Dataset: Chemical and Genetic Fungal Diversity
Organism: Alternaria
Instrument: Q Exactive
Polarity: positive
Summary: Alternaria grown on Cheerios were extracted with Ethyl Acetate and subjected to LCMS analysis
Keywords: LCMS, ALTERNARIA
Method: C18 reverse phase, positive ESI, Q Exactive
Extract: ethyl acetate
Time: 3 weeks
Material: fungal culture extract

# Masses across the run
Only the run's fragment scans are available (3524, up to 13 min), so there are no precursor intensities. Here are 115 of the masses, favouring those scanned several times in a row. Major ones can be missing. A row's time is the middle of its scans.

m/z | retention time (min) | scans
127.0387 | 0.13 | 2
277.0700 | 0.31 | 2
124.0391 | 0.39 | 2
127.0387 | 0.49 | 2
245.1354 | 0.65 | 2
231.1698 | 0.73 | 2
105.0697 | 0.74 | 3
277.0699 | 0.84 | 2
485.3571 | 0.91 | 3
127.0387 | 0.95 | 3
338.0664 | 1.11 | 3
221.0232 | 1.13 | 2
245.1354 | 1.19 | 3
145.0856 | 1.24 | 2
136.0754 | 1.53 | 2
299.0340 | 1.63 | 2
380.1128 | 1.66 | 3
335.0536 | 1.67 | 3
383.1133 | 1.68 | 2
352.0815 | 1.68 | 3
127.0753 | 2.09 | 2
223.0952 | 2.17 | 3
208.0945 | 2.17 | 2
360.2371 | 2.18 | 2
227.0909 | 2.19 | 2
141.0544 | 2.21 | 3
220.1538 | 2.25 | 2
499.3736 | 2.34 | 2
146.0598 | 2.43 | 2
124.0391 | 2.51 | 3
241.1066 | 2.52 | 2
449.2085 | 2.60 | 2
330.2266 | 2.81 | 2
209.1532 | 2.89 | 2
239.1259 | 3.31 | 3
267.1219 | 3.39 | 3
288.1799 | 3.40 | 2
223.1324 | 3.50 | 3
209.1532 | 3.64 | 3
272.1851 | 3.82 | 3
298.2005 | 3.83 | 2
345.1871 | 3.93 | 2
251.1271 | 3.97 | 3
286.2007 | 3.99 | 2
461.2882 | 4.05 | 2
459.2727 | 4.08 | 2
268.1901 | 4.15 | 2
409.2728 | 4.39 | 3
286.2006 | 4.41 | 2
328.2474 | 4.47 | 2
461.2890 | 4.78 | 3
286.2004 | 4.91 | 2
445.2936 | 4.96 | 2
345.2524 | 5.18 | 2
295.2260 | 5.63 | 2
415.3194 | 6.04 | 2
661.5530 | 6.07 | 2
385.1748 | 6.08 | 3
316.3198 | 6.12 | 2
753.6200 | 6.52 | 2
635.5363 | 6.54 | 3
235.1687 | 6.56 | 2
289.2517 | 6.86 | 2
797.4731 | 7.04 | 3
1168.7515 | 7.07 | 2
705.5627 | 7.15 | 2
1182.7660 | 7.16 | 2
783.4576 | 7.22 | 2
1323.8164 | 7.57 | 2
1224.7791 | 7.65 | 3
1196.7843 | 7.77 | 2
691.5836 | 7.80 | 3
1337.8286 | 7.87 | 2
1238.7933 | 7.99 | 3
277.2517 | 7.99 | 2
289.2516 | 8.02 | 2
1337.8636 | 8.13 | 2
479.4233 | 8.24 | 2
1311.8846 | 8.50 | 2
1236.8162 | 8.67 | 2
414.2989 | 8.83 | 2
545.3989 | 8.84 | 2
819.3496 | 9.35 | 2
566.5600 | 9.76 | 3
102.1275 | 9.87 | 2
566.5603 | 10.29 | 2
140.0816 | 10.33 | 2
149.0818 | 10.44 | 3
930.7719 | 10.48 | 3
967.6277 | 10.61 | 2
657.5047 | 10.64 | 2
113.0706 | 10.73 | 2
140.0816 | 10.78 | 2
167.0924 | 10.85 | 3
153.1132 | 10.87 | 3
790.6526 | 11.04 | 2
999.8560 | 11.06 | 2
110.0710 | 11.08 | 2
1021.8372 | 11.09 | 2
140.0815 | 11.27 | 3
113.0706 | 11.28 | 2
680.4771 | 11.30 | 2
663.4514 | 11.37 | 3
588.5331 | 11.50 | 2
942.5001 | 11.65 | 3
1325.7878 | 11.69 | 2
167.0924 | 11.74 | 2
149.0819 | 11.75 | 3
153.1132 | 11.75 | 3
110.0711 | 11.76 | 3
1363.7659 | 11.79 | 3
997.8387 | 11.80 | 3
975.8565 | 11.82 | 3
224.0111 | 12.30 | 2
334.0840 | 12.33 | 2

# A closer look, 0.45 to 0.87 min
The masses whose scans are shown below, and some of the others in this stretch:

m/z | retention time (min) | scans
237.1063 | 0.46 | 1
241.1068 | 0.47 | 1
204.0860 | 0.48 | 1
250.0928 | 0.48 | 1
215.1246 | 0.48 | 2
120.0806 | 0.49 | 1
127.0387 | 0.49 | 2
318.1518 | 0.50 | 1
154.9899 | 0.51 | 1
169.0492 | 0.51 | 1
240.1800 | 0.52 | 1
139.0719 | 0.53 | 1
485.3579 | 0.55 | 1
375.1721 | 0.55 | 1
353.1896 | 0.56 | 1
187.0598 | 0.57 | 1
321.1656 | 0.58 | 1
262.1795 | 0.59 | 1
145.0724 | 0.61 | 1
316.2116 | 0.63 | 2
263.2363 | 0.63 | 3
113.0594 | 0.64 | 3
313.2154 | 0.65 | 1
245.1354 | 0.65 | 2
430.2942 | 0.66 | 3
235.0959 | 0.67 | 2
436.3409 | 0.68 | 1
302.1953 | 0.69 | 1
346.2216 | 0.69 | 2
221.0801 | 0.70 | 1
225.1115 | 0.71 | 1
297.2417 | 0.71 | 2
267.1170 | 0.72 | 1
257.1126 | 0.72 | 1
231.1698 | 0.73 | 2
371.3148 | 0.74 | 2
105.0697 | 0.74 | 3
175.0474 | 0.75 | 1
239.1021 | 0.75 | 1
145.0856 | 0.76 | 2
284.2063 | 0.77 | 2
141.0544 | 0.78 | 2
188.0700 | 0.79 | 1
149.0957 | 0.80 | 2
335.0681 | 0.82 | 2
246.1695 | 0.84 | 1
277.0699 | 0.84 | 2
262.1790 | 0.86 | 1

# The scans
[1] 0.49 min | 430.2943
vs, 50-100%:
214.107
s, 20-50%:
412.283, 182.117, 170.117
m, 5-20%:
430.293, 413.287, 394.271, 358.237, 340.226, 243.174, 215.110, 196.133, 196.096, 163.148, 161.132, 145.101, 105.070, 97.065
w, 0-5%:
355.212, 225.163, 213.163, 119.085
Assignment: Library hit: CCC(C)c1c(O)c(C(=O)C2C3C(C)CC(C)CC3C=CC2C2(C)OC2C)c(O)n1C; C26H39NO4; [M+H]+.
Peaks: 430.293 precursor | 412.283 C26H38NO3+ | 358.237 C22H32NO3+ | 340.226 C22H30NO2+ | 243.174 C17H23O+ | 225.163 C17H21+ | 214.107 C10H16NO4+ | 213.163 C16H21+ | 196.133 C11H18NO2+ | 196.096 C10H14NO3+ | 182.117 C10H16NO2+ | 170.117 C9H16NO2+ | 163.148 C12H19+ | 161.132 C12H17+ | 145.101 C11H13+ | 119.085 C9H11+ | 105.070 C8H9+ | 97.065 C6H9O+

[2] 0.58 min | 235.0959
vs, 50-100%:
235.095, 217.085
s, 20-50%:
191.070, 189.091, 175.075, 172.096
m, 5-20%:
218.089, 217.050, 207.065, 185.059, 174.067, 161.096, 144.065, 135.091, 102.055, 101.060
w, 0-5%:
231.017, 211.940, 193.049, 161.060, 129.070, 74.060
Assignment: C13H15O4+; most likely C13H14O4 as [M+H]+. No structure assigned.
Peaks: 235.095 precursor | 217.085 C13H13O3+ | 207.065 C11H11O4+ | 193.049 C10H9O4+ | 191.070 C11H11O3+ | 189.091 C12H13O2+ | 185.059 C12H9O2+ | 175.075 C11H11O2+ | 174.067 C11H10O2+• | 161.096 C11H13O+ | 161.060 C10H9O2+ | 129.070 C10H9+ | 101.060 C5H9O2+

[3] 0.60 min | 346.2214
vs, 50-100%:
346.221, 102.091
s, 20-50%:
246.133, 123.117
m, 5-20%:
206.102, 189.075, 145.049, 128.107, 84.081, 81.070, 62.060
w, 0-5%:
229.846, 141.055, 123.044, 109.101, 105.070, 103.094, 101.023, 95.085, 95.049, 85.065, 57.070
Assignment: C17H32NO6+; most likely C17H31NO6 as [M+H]+. No structure assigned.
Ranked candidates for C17H31NO6 [M+H]+: CC1(C)CC(O)CC(C)(C)N1CCOC(=O)CCC(=O)OCCO (in silico), p=16% | COC(=O)CC(OCCN1C(C)(C)CC(O)CC1(C)C)C(=O)OC, p=3% | something else, p=81%
Peaks: 346.221 precursor | 246.133 C11H20NO5+ | 206.102 C8H16NO5+ | 189.075 C8H13O5+ | 145.049 C6H9O4+ | 128.107 C7H14NO+ | 123.044 C7H7O2+ | 102.091 C5H12NO+ | 84.081 C5H10N+ | 81.070 C6H9+ | 62.060 C2H8NO+

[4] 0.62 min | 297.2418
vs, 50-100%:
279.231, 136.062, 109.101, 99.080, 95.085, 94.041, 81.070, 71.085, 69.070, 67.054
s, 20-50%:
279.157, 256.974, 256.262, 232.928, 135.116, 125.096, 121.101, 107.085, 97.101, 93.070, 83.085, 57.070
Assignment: The ion is C18H33O3+.
Peaks: 279.231 C18H31O2+ | 135.116 C10H15+ | 125.096 C8H13O+ | 109.101 C8H13+ | 107.085 C8H11+ | 99.080 C6H11O+ | 97.101 C7H13+ | 95.085 C7H11+ | 94.041 C6H6O+• | 93.070 C7H9+ | 83.085 C6H11+ | 81.070 C6H9+ | 71.085 C5H11+ | 69.070 C5H9+ | 67.054 C5H7+ | 57.070 C4H9+

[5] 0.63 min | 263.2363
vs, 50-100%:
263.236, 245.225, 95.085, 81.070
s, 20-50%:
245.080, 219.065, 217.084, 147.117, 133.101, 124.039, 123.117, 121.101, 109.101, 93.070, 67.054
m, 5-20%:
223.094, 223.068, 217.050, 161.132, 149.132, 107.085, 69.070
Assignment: The ion is C18H31O+.
Ranked candidates for C18H30O [M+H]+: 2,4,6-Tri-tert-butylphenol, CC(C)(C)c1cc(C(C)(C)C)c(O)c(C(C)(C)C)c1, p=7% | something else, p=93%
Peaks: 263.236 precursor | 245.225 C18H29+ | 161.132 C12H17+ | 149.132 C11H17+ | 147.117 C11H15+ | 133.101 C10H13+ | 109.101 C8H13+ | 107.085 C8H11+ | 95.085 C7H11+ | 93.070 C7H9+ | 81.070 C6H9+ | 69.070 C5H9+ | 67.054 C5H7+

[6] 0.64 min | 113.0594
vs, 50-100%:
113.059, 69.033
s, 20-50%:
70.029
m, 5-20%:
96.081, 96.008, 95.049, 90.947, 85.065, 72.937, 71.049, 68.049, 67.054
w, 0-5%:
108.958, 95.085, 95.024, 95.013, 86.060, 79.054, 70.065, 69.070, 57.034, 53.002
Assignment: The ion is C6H9O2+.
Ranked candidates for C6H10O3 [M+H-H2O]+: (Hydroxyethyl)methacrylate, C=C(C)C(=O)OCCO, p=14% | something else, p=86%
Peaks: 113.059 precursor | 95.049 C6H7O+ | 85.065 C5H9O+ | 71.049 C4H7O+ | 69.070 C5H9+ | 69.033 C4H5O+ | 67.054 C5H7+ | 57.034 C3H5O+

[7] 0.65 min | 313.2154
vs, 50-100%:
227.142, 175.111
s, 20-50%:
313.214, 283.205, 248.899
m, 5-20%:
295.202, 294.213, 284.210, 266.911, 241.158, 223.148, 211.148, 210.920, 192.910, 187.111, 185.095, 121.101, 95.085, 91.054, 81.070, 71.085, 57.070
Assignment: Ion formula probably C21H29O2+.
Peaks: 313.214 precursor | 283.205 C20H27O+ | 241.158 C17H21O+ | 227.142 C16H19O+ | 223.148 C17H19+ | 211.148 C16H19+ | 187.111 C13H15O+ | 185.095 C13H13O+ | 175.111 C12H15O+ | 95.085 C7H11+ | 91.054 C7H7+ | 81.070 C6H9+ | 71.085 C5H11+ | 57.070 C4H9+

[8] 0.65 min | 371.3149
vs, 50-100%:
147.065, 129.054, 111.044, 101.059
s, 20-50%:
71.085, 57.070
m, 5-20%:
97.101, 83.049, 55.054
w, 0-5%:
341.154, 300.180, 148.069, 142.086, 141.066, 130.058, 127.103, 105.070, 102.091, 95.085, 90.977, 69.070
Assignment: Neutral formula C22H42O4 ([M+H]+); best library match Di(2-ethylhexyl) adipate, SMILES CCCCC(CC)COC(=O)CCCCC(=O)OCC(CC)CCCC. A positional isomer or stereoisomer could give the same spectrum. (Lipids and lipid-like molecules > Fatty Acyls).
Peaks: 147.065 C6H11O4+ | 129.054 C6H9O3+ | 111.044 C6H7O2+ | 101.059 C5H9O2+ | 83.049 C5H7O+ | 71.085 C5H11+ | 57.070 C4H9+ | 55.054 C4H7+

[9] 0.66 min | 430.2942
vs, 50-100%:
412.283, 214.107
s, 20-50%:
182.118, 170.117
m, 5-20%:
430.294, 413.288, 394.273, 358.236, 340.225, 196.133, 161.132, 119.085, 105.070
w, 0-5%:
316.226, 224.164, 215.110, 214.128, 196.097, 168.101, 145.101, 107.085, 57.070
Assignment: C26H39NO4, [M+H]+, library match (level 2). SMILES CCC(C)c1c(O)c(C(=O)C2C3C(C)CC(C)CC3C=CC2C2(C)OC2C)c(O)n1C A positional isomer or stereoisomer could give the same spectrum.
Peaks: 430.294 precursor | 412.283 C26H38NO3+ | 394.273 C26H36NO2+ | 358.236 C22H32NO3+ | 316.226 C20H30NO2+ | 224.164 C13H22NO2+ | 214.107 C10H16NO4+ | 196.133 C11H18NO2+ | 196.097 C10H14NO3+ | 182.118 C10H16NO2+ | 170.117 C9H16NO2+ | 168.101 C9H14NO2+ | 161.132 C12H17+ | 145.101 C11H13+ | 119.085 C9H11+ | 107.085 C8H11+ | 105.070 C8H9+ | 57.070 C4H9+

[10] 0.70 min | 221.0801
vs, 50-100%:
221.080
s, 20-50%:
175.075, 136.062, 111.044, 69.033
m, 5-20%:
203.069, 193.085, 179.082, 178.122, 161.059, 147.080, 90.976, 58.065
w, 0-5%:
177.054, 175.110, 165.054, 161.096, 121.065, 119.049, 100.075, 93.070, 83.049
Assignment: The ion is C12H13O4+.
Peaks: 221.080 precursor | 203.069 C12H11O3+ | 193.085 C11H13O3+ | 177.054 C10H9O3+ | 175.075 C11H11O2+ | 165.054 C9H9O3+ | 161.059 C10H9O2+ | 147.080 C10H11O+ | 121.065 C8H9O+ | 119.049 C8H7O+ | 111.044 C6H7O2+ | 93.070 C7H9+ | 83.049 C5H7O+ | 69.033 C4H5O+

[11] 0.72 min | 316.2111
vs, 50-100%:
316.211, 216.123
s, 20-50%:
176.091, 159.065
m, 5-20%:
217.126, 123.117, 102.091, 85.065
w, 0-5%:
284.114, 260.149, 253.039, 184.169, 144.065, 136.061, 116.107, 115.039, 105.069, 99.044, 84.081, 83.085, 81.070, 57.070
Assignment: Tentatively COC(=O)CCC(=O)OCCN1C(C)(C)CC(O)CC1(C)C (C16H29NO5, [M+H]+).
Ranked candidates for C16H29NO5 [M+H]+: COC(=O)CCC(=O)OCCN1C(C)(C)CC(O)CC1(C)C, p=65% | C=C(CC(=O)OC)OOCCN1C(C)(C)CC(O)CC1(C)C, p=6% | COC(=O)CCC(=O)OCCN1C(C)(C)CCC(O)C1(C)C, p=3% | something else, p=26%
Peaks: 316.211 precursor | 216.123 C10H18NO4+ | 176.091 C7H14NO4+ | 159.065 C7H11O4+ | 115.039 C5H7O3+ | 102.091 C5H12NO+ | 85.065 C5H9O+ | 84.081 C5H10N+

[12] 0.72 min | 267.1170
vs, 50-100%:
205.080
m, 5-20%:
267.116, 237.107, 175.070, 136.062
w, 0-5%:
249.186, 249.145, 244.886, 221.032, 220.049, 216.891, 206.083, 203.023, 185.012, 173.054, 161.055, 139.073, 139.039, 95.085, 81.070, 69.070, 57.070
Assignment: C8H16N6NaO3+; most likely C8H16N6O3 as [M+Na]+. No structure assigned.
Ranked candidates for C8H16N6O3 [M+Na]+: COCN(COC)c1nc(N)nc(NCO)n1, p=47% | COCNc1nc(NCO)nc(NCOC)n1, p=10% | COCNc1nc(N)nc(N(CO)COC)n1, p=5% | something else, p=38%
Peaks: 267.116 precursor | 237.107 C7H14N6NaO2+ | 205.080 C6H10N6NaO+ | 136.062 C5H6N5+

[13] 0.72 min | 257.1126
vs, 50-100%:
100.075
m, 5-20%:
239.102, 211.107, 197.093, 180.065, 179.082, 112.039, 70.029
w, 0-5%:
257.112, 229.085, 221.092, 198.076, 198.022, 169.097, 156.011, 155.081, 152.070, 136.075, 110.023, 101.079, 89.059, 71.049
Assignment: C11H17N2O5+; most likely C11H16N2O5 as [M+H]+. No structure assigned.
Ranked candidates for C11H16N2O5 [M+H]+: CC(=O)NC(CC(=O)O)C(=O)N1CCCC1C=O (in silico), p=10% | something else, p=90%
Peaks: 257.112 precursor | 239.102 C11H15N2O4+ | 211.107 C10H15N2O3+ | 180.065 C9H10NO3+ | 179.082 C9H11N2O2+ | 112.039 C5H6NO2+ | 100.075 C5H10NO+ | 70.029 C3H4NO+

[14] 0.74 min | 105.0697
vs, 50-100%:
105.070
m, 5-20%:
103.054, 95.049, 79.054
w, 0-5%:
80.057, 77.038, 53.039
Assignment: The ion is C8H9+.
Peaks: 105.070 precursor | 79.054 C6H7+ | 53.039 C4H5+

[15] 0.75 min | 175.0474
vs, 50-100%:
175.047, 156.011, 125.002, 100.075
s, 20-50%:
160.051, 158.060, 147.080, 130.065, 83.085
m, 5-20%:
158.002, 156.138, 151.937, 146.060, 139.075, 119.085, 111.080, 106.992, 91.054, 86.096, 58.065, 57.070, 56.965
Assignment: No formula scored well. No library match.

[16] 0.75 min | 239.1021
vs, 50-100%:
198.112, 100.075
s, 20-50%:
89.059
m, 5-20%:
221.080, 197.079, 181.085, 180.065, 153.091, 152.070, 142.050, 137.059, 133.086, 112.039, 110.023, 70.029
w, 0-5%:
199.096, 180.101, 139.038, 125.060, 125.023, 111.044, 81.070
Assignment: The ion is C11H15N2O4+. Another ion of the same compound would help confirm this.

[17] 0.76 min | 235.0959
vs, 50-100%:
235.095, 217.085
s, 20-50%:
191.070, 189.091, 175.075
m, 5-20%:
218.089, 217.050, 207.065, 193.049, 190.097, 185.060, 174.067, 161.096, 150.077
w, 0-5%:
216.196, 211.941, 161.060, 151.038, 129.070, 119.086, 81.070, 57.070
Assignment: C13H15O4+; most likely C13H14O4 as [M+H]+. No structure assigned.
Peaks: 235.095 precursor | 217.085 C13H13O3+ | 207.065 C11H11O4+ | 193.049 C10H9O4+ | 191.070 C11H11O3+ | 189.091 C12H13O2+ | 185.060 C12H9O2+ | 175.075 C11H11O2+ | 174.067 C11H10O2+• | 161.096 C11H13O+ | 161.060 C10H9O2+ | 129.070 C10H9+

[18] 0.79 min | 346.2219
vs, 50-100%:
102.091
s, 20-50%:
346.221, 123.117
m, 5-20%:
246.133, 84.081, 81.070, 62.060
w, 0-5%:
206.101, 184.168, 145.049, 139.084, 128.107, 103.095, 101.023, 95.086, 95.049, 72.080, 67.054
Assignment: C17H32NO6+; most likely C17H31NO6 as [M+H]+. No structure assigned.
Ranked candidates for C17H31NO6 [M+H]+: CC1(C)CC(OC(=O)CCC(=O)OCCO)CC(C)(C)N1CCO (in silico), p=16% | CC1(C)CC(OCCOC(=O)CCC(=O)O)CC(C)(C)N1CCO (in silico), p=5% | something else, p=79%
Peaks: 346.221 precursor | 246.133 C11H20NO5+ | 145.049 C6H9O4+ | 102.091 C5H12NO+ | 84.081 C5H10N+ | 81.070 C6H9+ | 62.060 C2H8NO+

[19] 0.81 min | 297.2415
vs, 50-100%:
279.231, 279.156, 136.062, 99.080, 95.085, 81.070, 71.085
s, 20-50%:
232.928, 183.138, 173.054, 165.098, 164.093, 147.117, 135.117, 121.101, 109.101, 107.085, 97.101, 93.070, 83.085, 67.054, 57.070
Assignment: The ion is C18H33O3+.
Peaks: 279.231 C18H31O2+ | 183.138 C11H19O2+ | 147.117 C11H15+ | 135.117 C10H15+ | 109.101 C8H13+ | 107.085 C8H11+ | 99.080 C6H11O+ | 97.101 C7H13+ | 95.085 C7H11+ | 93.070 C7H9+ | 83.085 C6H11+ | 81.070 C6H9+ | 71.085 C5H11+ | 67.054 C5H7+ | 57.070 C4H9+

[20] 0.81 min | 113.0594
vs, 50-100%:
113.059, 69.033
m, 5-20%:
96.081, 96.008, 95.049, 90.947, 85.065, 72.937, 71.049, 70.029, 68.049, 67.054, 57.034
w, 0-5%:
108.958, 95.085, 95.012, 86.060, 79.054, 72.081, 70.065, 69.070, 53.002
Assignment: The ion is C6H9O2+.
Ranked candidates for C6H10O3 [M+H-H2O]+: (Hydroxyethyl)methacrylate, C=C(C)C(=O)OCCO, p=14% | something else, p=86%
Peaks: 113.059 precursor | 95.049 C6H7O+ | 85.065 C5H9O+ | 71.049 C4H7O+ | 69.070 C5H9+ | 69.033 C4H5O+ | 67.054 C5H7+ | 57.034 C3H5O+

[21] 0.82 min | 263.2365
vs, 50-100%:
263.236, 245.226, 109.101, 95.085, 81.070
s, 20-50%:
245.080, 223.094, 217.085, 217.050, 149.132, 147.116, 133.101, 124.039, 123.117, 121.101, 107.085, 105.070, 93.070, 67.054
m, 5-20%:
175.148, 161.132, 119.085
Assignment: The ion is C18H31O+. Likely class: Fatty Acyls.
Peaks: 263.236 precursor | 245.226 C18H29+ | 175.148 C13H19+ | 161.132 C12H17+ | 149.132 C11H17+ | 147.116 C11H15+ | 133.101 C10H13+ | 119.085 C9H11+ | 109.101 C8H13+ | 107.085 C8H11+ | 105.070 C8H9+ | 95.085 C7H11+ | 93.070 C7H9+ | 81.070 C6H9+ | 67.054 C5H7+

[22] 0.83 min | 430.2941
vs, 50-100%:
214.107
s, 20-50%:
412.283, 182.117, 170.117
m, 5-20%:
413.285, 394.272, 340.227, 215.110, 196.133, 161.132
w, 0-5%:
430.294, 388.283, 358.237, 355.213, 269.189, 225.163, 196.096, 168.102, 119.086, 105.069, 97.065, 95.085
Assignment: [M+H]+ of C26H39NO4; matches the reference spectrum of CCC(C)c1c(O)c(C(=O)C2C3C(C)CC(C)CC3C=CC2C2(C)OC2C)c(O)n1C. Regioisomers cannot be ruled out by MS2.
Peaks: 430.294 precursor | 412.283 C26H38NO3+ | 394.272 C26H36NO2+ | 388.283 C24H38NO3+ | 358.237 C22H32NO3+ | 340.227 C22H30NO2+ | 225.163 C17H21+ | 214.107 C10H16NO4+ | 196.133 C11H18NO2+ | 196.096 C10H14NO3+ | 182.117 C10H16NO2+ | 170.117 C9H16NO2+ | 168.102 C9H14NO2+ | 161.132 C12H17+ | 119.086 C9H11+ | 105.069 C8H9+ | 97.065 C6H9O+ | 95.085 C7H11+

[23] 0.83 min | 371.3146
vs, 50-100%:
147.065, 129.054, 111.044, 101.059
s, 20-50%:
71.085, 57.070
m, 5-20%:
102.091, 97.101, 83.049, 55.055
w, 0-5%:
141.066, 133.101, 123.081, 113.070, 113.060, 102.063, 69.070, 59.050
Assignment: C22H42O4, seen as [M+H]+. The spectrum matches Di(2-ethylhexyl) adipate, CCCCC(CC)COC(=O)CCCCC(=O)OCC(CC)CCCC (MSI level 2). No standard was run, so an isomer is possible. (Lipids and lipid-like molecules > Fatty Acyls).
Peaks: 147.065 C6H11O4+ | 129.054 C6H9O3+ | 111.044 C6H7O2+ | 101.059 C5H9O2+ | 83.049 C5H7O+ | 71.085 C5H11+ | 57.070 C4H9+ | 55.055 C4H7+

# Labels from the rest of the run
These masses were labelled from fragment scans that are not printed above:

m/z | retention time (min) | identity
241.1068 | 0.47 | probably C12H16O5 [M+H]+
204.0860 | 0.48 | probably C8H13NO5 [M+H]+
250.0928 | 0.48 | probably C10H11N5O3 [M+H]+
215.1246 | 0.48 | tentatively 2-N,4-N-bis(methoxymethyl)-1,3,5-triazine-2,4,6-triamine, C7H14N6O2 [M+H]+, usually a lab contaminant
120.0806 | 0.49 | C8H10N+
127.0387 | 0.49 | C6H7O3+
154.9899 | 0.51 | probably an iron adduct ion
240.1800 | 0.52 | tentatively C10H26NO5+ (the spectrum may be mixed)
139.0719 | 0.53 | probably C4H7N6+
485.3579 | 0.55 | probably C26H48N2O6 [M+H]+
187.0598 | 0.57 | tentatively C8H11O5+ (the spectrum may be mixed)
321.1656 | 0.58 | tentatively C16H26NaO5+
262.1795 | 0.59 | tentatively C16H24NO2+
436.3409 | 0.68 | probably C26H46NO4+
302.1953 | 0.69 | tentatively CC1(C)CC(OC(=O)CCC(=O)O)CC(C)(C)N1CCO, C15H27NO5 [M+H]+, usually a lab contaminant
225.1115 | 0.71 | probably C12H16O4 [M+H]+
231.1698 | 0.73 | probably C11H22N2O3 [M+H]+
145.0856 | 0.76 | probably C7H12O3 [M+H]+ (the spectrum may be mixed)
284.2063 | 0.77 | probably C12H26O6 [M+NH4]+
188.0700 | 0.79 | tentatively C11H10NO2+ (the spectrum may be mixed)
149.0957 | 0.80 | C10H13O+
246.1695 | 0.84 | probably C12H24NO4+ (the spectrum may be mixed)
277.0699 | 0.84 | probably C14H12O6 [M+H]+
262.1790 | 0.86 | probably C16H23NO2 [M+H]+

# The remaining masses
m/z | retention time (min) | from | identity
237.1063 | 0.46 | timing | probably [M+Na]+ of the molecule that gives 215.1246 (C7H14N6O2), usually a lab contaminant
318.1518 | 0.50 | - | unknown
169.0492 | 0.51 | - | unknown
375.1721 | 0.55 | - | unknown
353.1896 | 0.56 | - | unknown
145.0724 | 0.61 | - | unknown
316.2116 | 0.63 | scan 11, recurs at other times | tentatively COC(=O)CCC(=O)OCCN1C(C)(C)CC(O)CC1(C)C, C16H29NO5 [M+H]+, usually a lab contaminant (perhaps background, or a peak's tail)
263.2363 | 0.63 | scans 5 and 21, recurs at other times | C18H31O+ (perhaps background, or a peak's tail)
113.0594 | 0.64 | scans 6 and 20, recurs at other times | C6H9O2+ (perhaps background, or a peak's tail)
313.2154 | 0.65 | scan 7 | tentatively C21H29O2+
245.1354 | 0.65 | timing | probably [M+H]+ of the molecule that gives 267.1170 (C8H16N6O3)
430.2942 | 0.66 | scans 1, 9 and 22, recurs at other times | putatively CCC(C)c1c(O)c(C(=O)C2C3C(C)CC(C)CC3C=CC2C2(C)OC2C)c(O)n1C, C26H39NO4 [M+H]+ (perhaps background, or a peak's tail)
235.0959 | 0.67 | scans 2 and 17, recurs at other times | probably C13H14O4 [M+H]+ (perhaps background, or a peak's tail)
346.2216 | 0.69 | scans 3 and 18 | probably C17H31NO6 [M+H]+
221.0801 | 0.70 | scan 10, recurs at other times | C12H13O4+ (perhaps background, or a peak's tail)
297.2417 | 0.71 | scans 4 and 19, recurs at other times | C18H33O3+ (perhaps background, or a peak's tail)
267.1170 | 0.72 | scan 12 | probably C8H16N6O3 [M+Na]+
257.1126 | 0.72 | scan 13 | probably C11H16N2O5 [M+H]+
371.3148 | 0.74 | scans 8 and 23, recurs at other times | putatively Di(2-ethylhexyl) adipate, C22H42O4 [M+H]+, usually a lab contaminant (perhaps background, or a peak's tail)
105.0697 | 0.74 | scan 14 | C8H9+
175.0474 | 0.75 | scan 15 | unknown
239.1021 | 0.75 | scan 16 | probably C11H15N2O4+
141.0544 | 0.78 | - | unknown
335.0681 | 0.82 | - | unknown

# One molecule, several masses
- At 0.48 min, 2 masses probably come from one molecule, tentatively 2-N,4-N-bis(methoxymethyl)-1,3,5-triazine-2,4,6-triamine (C7H14N6O2), usually a lab contaminant: 215.1246 [M+H]+ and 237.1063 [M+Na]+.
- At 0.72 min, 2 masses probably come from one molecule, C8H16N6O3: 267.1170 [M+Na]+ and 245.1354 [M+H]+.